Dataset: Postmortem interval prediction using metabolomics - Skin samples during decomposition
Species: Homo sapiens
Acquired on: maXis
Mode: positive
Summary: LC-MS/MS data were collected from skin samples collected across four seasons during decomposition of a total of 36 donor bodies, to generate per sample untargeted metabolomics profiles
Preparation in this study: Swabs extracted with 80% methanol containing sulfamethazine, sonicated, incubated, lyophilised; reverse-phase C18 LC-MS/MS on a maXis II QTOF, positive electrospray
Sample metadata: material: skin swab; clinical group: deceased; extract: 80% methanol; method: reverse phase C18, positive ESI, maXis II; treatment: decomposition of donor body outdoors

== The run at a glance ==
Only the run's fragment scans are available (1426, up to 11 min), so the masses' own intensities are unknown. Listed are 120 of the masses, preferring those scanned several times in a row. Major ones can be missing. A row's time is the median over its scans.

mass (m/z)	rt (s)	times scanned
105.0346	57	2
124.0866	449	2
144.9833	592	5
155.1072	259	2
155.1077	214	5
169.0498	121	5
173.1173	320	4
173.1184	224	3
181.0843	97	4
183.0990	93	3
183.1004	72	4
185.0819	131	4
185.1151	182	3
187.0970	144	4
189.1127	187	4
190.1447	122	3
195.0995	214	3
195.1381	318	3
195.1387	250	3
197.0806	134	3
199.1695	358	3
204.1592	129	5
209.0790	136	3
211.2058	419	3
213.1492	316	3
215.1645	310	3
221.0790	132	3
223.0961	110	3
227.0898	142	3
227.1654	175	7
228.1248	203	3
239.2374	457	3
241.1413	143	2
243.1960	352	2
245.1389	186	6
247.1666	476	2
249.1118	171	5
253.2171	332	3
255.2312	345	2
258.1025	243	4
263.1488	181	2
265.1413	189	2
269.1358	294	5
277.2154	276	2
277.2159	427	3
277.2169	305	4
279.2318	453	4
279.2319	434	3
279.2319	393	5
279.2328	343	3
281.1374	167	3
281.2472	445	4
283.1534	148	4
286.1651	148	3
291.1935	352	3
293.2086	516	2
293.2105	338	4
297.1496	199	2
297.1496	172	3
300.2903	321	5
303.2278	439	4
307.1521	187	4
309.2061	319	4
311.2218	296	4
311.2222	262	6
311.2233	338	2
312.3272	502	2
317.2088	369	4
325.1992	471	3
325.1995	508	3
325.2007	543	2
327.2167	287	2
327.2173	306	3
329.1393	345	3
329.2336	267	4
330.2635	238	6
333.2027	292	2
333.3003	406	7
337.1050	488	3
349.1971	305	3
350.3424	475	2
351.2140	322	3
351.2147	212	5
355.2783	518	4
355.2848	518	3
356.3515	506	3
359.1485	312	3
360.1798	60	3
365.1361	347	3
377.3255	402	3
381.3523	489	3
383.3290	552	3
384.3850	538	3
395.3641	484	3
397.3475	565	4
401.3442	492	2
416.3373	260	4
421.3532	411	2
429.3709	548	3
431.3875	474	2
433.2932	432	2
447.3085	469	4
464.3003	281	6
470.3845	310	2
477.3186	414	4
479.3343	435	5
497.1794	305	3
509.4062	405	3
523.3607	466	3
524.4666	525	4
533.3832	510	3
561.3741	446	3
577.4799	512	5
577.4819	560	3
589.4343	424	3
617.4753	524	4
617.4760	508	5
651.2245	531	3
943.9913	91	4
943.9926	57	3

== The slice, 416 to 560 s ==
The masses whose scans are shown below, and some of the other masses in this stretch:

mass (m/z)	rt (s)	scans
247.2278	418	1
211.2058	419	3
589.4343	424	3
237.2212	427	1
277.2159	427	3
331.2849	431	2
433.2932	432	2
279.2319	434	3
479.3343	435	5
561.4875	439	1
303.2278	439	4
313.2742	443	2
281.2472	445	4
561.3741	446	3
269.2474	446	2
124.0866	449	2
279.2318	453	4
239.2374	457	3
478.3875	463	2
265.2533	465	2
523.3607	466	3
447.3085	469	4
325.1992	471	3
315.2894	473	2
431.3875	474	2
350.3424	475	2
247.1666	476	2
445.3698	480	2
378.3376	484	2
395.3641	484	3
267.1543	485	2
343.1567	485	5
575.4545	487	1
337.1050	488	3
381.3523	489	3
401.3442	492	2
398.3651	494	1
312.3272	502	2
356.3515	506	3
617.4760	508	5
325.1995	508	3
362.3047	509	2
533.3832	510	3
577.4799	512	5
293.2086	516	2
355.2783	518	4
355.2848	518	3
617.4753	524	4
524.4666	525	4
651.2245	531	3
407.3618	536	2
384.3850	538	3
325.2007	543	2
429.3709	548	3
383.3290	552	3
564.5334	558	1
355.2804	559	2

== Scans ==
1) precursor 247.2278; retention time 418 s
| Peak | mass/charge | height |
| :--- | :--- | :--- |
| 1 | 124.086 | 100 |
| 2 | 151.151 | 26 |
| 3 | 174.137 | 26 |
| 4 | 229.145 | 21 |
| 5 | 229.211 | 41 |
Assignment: Tentative composition C14H31O3+. Another ion of the same compound would help confirm this. Some main peaks are unassigned, so the spectrum may be mixed.

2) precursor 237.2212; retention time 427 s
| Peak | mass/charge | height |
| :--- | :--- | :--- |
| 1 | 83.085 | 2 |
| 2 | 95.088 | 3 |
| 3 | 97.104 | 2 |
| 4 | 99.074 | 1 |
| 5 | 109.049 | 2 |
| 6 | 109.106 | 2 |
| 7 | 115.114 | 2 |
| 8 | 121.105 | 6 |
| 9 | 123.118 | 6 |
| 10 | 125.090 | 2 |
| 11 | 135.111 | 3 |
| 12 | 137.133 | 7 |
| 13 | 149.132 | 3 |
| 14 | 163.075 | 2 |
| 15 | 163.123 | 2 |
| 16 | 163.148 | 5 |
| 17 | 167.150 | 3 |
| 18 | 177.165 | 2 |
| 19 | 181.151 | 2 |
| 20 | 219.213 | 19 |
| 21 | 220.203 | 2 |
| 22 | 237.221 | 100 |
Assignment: Composition C16H29O+; not identified further. Confidence 1.00.
Assigned peaks: 237.221 precursor; 219.213 C16H27+ loss of H2O; 177.165 C13H21+ loss of C3H8O; 163.148 C12H19+ loss of C4H10O; 149.132 C11H17+ loss of C5H12O; 137.133 C10H17+ loss of C6H12O; 123.118 C9H15+ loss of C7H14O; 83.085 C6H11+ loss of C10H18O
Structure candidates for C16H28O [M+H]+, most likely first: Ambroxide, CC1(C)CCCC2(C)C1CCC1(C)OCCC12 (10%); something else (90%)

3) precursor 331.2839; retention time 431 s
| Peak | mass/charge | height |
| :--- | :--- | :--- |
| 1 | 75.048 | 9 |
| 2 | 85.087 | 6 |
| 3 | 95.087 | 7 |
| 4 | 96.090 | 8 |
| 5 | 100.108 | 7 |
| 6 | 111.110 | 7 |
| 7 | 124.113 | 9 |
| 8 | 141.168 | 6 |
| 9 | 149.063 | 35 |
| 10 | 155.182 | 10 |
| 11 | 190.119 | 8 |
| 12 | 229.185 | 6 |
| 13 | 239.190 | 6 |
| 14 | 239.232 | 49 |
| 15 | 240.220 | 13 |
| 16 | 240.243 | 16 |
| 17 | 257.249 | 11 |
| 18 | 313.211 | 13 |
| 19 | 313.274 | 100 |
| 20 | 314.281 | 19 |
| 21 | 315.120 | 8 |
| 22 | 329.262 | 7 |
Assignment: Likely formula C19H38O4 ([M+H]+, ion C19H39O4+). Confidence 0.97.
Assigned peaks: 313.274 C19H37O3+ loss of H2O; 257.249 C16H33O2+ loss of C3H6O2; 95.087 C7H11+

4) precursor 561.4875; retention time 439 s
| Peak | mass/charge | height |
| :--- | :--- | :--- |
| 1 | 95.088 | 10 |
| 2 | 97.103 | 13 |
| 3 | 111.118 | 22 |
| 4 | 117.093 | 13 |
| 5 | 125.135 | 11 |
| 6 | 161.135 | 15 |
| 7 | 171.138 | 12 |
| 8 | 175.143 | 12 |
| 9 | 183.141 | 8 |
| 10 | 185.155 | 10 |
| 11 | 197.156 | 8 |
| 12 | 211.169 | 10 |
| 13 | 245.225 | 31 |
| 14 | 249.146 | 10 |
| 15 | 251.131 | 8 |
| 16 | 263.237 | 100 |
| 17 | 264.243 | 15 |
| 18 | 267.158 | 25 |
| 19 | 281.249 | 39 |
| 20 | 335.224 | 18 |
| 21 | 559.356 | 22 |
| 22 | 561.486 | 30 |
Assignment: Composition C36H65O4+; not identified further. Confidence 0.93.
Assigned peaks: 561.486 precursor; 335.224 C20H31O4+; 281.249 C18H33O2+; 267.158 C15H23O4+; 263.237 C18H31O+; 249.146 C15H21O3+; 245.225 C18H29+; 211.169 C13H23O2+; 185.155 C11H21O2+; 171.138 C10H19O2+; 111.118 C8H15+

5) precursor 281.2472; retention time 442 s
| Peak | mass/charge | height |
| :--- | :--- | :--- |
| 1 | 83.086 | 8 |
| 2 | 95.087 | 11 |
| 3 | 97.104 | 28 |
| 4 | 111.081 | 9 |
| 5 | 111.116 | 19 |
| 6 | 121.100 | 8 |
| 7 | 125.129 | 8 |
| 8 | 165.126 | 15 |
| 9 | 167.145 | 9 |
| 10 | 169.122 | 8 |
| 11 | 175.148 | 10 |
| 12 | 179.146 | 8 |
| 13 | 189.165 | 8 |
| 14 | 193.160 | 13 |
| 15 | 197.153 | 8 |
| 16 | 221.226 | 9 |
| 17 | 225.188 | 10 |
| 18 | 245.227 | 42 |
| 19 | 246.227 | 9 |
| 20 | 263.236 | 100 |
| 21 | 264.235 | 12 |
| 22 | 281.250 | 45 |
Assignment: Composition C18H33O2+; not identified further. Confidence 1.00. Likely class: Fatty Acyls. Possibly formed in the source.
Assigned peaks: 281.250 precursor; 263.236 C18H31O+ loss of H2O; 245.227 C18H29+ loss of 2 H2O; 221.226 C16H29+ loss of C2H4O2; 197.153 C12H21O2+ loss of C6H12; 193.160 C13H21O+ loss of C5H12O; 169.122 C10H17O2+ loss of C8H16; 167.145 C11H19O+ loss of C7H14O; 165.126 C11H17O+ loss of C7H16O; 121.100 C9H13+ loss of C9H20O2; 111.116 C8H15+ loss of C10H18O2; 111.081 C7H11O+ loss of C11H22O; 95.087 C7H11+ loss of C11H22O2; 83.086 C6H11+ loss of C12H22O2

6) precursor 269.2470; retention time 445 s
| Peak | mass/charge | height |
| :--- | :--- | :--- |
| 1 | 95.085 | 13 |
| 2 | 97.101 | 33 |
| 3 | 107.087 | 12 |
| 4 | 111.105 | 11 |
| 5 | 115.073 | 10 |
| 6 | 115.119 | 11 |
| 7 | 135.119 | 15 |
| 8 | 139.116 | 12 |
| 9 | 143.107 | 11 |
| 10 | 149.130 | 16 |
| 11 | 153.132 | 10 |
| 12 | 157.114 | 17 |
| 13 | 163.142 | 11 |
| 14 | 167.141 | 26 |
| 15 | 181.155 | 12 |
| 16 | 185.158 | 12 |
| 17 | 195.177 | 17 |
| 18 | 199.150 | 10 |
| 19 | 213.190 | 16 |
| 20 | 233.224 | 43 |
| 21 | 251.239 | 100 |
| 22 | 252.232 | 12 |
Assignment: Composition C17H33O2+; not identified further. Confidence 0.99.
Assigned peaks: 251.239 C17H31O+ loss of H2O; 233.224 C17H29+ loss of 2 H2O; 143.107 C8H15O2+ loss of C9H18; 135.119 C10H15+; 107.087 C8H11+; 97.101 C7H13+ loss of C10H20O2; 95.085 C7H11+ loss of C10H22O2

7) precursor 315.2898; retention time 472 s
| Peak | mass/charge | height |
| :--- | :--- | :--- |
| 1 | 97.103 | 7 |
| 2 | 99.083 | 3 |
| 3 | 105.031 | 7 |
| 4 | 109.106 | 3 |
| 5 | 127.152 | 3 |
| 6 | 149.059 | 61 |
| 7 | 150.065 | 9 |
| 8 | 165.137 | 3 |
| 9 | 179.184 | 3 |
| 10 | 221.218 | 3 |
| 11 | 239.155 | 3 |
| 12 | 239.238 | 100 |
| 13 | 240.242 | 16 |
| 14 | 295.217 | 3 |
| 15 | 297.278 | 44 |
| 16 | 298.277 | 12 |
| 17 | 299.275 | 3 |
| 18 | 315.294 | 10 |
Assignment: Likely formula C19H38O3 ([M+H]+, ion C19H39O3+). Confidence 0.96. Likely class: Fatty Acyls.
Assigned peaks: 297.278 C19H37O2+ loss of H2O; 239.238 C16H31O+ loss of C3H8O2; 97.103 C7H13+
Structure candidates for C19H38O3 [M+H]+, most likely first: 3-hydroxypropyl hexadecanoate, CCCCCCCCCCCCCCCC(=O)OCCCO (18%); 2-hydroxypropyl hexadecanoate, CCCCCCCCCCCCCCCC(=O)OCC(C)O (5%); something else (77%)

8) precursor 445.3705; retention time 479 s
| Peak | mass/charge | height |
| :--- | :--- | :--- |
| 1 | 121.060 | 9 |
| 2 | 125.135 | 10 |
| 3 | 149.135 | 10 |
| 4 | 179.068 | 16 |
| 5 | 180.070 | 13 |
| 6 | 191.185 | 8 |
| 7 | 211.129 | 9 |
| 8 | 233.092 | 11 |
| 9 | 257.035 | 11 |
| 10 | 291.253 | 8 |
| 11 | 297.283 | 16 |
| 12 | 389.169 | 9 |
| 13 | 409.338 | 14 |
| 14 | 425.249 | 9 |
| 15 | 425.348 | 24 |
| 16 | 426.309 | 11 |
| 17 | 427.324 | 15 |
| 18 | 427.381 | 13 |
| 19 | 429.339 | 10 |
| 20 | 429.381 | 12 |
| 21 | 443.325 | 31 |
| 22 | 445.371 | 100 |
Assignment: Tentative composition C29H49O3+. This scan alone may not settle the call.

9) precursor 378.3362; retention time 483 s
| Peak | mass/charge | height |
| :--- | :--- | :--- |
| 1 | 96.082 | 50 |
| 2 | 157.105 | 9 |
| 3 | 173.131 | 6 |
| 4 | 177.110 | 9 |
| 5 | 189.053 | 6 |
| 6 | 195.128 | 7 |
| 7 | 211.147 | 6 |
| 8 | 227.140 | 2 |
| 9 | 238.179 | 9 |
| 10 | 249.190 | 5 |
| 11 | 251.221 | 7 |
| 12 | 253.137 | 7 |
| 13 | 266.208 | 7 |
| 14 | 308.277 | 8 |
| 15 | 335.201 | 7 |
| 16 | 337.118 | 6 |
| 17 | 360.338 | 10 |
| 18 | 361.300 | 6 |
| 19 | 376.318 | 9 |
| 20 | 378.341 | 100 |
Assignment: Tentative formulas, best first: C24H44NO2+ 0.33. Fragments with one fitting formula: 96.082 C6H10N+.

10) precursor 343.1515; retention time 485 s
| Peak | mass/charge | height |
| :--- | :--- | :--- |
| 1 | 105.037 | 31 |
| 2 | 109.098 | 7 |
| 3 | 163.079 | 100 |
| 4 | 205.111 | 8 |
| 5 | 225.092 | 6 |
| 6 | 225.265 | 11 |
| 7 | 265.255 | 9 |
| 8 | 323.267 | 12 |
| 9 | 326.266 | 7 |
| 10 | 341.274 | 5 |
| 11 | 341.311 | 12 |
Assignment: Likely Di(propylene glycol) dibenzoate, CC(COCC(C)OC(=O)c1ccccc1)OC(=O)c1ccccc1 (C20H22O5, [M+H]+). Some main peaks are unassigned, so the spectrum may be mixed.

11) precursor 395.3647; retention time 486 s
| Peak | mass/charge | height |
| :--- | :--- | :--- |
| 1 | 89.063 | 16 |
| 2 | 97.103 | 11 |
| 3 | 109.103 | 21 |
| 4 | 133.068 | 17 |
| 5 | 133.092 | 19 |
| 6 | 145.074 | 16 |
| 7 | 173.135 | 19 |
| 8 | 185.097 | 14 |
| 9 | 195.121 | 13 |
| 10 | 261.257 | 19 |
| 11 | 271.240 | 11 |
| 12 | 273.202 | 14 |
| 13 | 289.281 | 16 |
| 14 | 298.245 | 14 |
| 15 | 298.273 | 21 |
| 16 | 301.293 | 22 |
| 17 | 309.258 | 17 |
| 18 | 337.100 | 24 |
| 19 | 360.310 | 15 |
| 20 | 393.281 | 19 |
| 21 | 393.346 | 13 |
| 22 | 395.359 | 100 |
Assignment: Fragments with one fitting formula: 109.103 C8H13+.

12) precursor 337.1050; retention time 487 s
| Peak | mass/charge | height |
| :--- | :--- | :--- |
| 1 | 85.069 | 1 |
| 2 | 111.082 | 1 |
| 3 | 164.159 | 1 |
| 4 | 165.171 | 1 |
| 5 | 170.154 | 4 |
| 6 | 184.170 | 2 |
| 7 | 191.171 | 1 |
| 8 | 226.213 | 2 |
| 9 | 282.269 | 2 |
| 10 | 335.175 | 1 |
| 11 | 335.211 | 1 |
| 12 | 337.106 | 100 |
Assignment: Tentative composition C18H18NaO5+. Another ion of the same compound would help confirm this.

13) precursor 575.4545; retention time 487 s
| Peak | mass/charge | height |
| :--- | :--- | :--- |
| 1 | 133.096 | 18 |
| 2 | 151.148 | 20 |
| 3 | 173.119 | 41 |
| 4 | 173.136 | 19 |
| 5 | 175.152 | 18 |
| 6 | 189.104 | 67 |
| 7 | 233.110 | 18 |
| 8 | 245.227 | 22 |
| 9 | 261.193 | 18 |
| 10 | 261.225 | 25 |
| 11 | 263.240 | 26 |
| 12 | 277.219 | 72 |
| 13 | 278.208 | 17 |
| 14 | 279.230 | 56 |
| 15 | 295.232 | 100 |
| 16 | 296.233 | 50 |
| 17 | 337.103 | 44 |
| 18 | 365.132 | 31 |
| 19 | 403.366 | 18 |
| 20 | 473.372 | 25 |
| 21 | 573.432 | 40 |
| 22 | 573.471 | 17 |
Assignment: Tentative composition C36H61O5+. What was isolated is the M+2 isotope of that ion.

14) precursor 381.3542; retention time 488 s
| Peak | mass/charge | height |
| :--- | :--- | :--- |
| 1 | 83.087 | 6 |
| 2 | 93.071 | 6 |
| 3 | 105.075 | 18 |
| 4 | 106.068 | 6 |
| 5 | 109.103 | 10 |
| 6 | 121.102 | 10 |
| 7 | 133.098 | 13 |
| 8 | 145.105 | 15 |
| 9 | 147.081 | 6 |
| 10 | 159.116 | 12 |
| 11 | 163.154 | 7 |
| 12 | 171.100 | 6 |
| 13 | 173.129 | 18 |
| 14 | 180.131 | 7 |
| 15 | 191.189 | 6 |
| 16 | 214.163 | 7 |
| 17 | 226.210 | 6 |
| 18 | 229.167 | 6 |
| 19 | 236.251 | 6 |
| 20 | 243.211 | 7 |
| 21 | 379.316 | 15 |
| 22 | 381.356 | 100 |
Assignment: Tentative composition C28H45+. This scan alone may not settle the call.

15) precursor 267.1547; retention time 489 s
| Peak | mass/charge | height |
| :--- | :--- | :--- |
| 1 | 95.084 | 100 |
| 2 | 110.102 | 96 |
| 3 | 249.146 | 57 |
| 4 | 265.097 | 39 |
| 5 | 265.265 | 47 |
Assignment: Tentative composition C13H24NaO4+. This scan alone may not settle the call.

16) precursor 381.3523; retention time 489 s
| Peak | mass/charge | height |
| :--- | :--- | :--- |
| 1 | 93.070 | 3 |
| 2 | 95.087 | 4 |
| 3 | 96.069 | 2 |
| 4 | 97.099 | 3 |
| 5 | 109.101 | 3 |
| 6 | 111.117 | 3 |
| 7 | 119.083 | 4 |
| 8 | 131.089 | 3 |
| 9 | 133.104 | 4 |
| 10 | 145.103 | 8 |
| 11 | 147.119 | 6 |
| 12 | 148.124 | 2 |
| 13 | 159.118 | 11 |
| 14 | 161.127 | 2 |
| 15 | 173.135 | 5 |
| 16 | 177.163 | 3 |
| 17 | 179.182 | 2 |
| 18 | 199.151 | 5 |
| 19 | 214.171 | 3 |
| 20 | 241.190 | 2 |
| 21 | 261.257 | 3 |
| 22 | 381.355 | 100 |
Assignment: Tentative composition C28H45+. This scan alone may not settle the call.

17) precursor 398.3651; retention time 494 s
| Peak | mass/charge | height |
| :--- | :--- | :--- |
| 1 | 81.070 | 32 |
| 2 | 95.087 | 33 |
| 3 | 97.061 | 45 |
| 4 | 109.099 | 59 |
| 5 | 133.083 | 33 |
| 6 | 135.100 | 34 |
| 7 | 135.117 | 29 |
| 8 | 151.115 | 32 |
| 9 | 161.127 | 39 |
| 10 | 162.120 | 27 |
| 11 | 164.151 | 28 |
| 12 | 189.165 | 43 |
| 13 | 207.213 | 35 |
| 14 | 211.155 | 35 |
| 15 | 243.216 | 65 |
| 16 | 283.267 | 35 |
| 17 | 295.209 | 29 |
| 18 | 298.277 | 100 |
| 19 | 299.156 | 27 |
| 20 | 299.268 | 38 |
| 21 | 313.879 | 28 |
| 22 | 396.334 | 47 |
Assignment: Tentative composition C24H48NO3+. This scan alone may not settle the call. Some main peaks are unassigned, so the spectrum may be mixed.

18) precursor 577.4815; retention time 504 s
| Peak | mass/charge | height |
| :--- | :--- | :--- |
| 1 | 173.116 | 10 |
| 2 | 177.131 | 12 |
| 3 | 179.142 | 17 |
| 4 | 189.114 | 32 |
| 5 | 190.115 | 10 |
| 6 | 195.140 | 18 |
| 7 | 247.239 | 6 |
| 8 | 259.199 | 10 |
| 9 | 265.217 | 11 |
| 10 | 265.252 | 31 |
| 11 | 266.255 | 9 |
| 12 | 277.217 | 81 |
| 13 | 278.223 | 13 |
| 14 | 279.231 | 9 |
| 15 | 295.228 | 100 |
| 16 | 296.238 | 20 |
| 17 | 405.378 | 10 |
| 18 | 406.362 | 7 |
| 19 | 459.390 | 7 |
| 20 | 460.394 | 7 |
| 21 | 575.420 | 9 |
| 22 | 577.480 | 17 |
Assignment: Composition C36H65O5+; not identified further. Confidence 0.98.
Assigned peaks: 577.480 precursor; 295.228 C18H31O3+; 279.231 C18H31O2+; 277.217 C18H29O2+; 265.252 C18H33O+; 265.217 C17H29O2+; 195.140 C12H19O2+; 189.114 C9H17O4+; 179.142 C12H19O+; 173.116 C9H17O3+

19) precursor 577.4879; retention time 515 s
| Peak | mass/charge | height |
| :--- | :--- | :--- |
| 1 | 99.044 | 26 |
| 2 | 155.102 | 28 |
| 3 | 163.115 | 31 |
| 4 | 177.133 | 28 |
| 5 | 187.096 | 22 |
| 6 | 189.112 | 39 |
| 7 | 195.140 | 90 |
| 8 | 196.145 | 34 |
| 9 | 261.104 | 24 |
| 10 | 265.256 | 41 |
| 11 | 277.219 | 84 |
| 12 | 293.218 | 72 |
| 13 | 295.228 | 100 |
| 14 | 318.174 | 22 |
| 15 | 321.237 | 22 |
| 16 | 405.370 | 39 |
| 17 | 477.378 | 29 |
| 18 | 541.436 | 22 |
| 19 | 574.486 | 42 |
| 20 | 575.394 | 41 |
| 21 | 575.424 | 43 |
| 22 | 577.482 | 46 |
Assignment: Tentative composition C36H65O5+. This scan alone may not settle the call.

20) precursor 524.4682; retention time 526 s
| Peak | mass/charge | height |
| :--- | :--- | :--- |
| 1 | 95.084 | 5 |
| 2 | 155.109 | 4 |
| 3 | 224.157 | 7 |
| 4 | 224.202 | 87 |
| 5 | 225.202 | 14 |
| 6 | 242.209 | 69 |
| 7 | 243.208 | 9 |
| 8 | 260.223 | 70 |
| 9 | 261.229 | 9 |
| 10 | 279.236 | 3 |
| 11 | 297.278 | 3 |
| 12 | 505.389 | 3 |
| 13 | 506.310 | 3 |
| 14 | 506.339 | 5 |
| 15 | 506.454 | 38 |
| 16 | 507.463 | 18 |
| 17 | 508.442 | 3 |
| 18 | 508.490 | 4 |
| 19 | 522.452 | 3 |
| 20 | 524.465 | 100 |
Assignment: Composition C32H62NO4+; not identified further. Confidence 1.00.
Assigned peaks: 524.465 precursor; 506.454 C32H60NO3+ loss of H2O; 260.223 C14H30NO3+; 243.208 C18H27+; 224.202 C14H26NO+; 95.084 C7H11+

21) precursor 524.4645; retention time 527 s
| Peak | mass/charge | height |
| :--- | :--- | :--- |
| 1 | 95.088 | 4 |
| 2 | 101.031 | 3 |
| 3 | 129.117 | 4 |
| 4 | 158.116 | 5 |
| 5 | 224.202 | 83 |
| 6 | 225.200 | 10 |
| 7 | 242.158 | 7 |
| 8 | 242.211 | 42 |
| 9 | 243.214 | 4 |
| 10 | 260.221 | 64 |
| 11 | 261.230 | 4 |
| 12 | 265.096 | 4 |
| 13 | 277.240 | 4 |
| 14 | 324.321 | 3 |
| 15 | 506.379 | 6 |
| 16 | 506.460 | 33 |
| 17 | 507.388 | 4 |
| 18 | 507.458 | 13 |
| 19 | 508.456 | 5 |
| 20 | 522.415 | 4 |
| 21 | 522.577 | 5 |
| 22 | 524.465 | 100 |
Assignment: Composition C32H62NO4+; not identified further. Confidence 1.00.
Assigned peaks: 524.465 precursor; 506.460 C32H60NO3+ loss of H2O; 260.221 C14H30NO3+; 242.211 C14H28NO2+; 224.202 C14H26NO+

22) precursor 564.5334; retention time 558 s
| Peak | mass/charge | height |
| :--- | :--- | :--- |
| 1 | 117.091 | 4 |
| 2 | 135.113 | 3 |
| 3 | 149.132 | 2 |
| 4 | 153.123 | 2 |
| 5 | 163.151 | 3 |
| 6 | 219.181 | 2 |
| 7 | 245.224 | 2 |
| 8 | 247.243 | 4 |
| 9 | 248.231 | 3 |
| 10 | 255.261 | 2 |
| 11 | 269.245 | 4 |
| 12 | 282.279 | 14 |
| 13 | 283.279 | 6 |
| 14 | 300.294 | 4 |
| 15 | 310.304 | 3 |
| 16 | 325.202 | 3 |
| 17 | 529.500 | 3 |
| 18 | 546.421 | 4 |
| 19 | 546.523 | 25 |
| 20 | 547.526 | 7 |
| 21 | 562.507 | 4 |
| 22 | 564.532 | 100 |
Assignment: Composition C36H70NO3+; not identified further. Confidence 0.96.
Assigned peaks: 564.532 precursor; 546.523 C36H68NO2+ loss of H2O; 529.500 C36H65O2+ loss of H2O + NH3; 282.279 C18H36NO+; 269.245 C17H33O2+; 247.243 C18H31+; 245.224 C18H29+; 149.132 C11H17+; 117.091 C6H13O2+

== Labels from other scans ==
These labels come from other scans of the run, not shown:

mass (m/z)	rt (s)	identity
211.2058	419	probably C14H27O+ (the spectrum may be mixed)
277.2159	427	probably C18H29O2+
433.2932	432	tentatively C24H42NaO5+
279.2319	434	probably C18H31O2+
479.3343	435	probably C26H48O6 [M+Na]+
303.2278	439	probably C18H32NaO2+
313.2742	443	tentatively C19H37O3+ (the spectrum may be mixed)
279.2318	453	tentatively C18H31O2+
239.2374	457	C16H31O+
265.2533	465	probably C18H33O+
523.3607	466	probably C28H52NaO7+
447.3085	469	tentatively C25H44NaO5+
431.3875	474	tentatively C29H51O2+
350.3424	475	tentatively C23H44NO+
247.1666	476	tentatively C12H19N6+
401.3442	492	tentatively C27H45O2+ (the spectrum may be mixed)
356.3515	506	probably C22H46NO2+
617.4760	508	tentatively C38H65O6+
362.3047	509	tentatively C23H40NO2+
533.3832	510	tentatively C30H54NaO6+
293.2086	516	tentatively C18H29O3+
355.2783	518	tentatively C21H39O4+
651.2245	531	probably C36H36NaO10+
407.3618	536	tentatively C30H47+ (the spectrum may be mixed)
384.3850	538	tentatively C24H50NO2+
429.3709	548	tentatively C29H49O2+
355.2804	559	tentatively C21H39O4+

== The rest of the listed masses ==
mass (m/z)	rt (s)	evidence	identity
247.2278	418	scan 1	tentatively C14H31O3+ (the spectrum may be mixed)
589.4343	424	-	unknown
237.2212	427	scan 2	C16H29O+
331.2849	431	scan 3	probably C19H38O4 [M+H]+
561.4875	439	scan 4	C36H65O4+
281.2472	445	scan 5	C18H33O2+
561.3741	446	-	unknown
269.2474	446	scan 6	C17H33O2+
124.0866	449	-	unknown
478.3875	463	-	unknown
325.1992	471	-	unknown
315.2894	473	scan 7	probably C19H38O3 [M+H]+
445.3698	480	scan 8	tentatively C29H49O3+
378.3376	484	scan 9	unknown
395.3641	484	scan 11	unknown
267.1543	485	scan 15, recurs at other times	tentatively C13H24NaO4+ (perhaps background, or a peak's tail)
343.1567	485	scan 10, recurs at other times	likely Di(propylene glycol) dibenzoate, C20H22O5 [M+H]+ (the spectrum may be mixed), usually a lab contaminant (perhaps background, or a peak's tail)
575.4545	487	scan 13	perhaps an isotope peak of C36H61O5+
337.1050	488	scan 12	tentatively C18H18NaO5+
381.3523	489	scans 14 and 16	tentatively C28H45+
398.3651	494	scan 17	tentatively C24H48NO3+ (the spectrum may be mixed)
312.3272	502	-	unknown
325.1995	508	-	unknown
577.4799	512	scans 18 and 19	C36H65O5+
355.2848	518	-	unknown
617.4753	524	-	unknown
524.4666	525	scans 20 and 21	C32H62NO4+
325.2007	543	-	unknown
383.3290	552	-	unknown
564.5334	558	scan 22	C36H70NO3+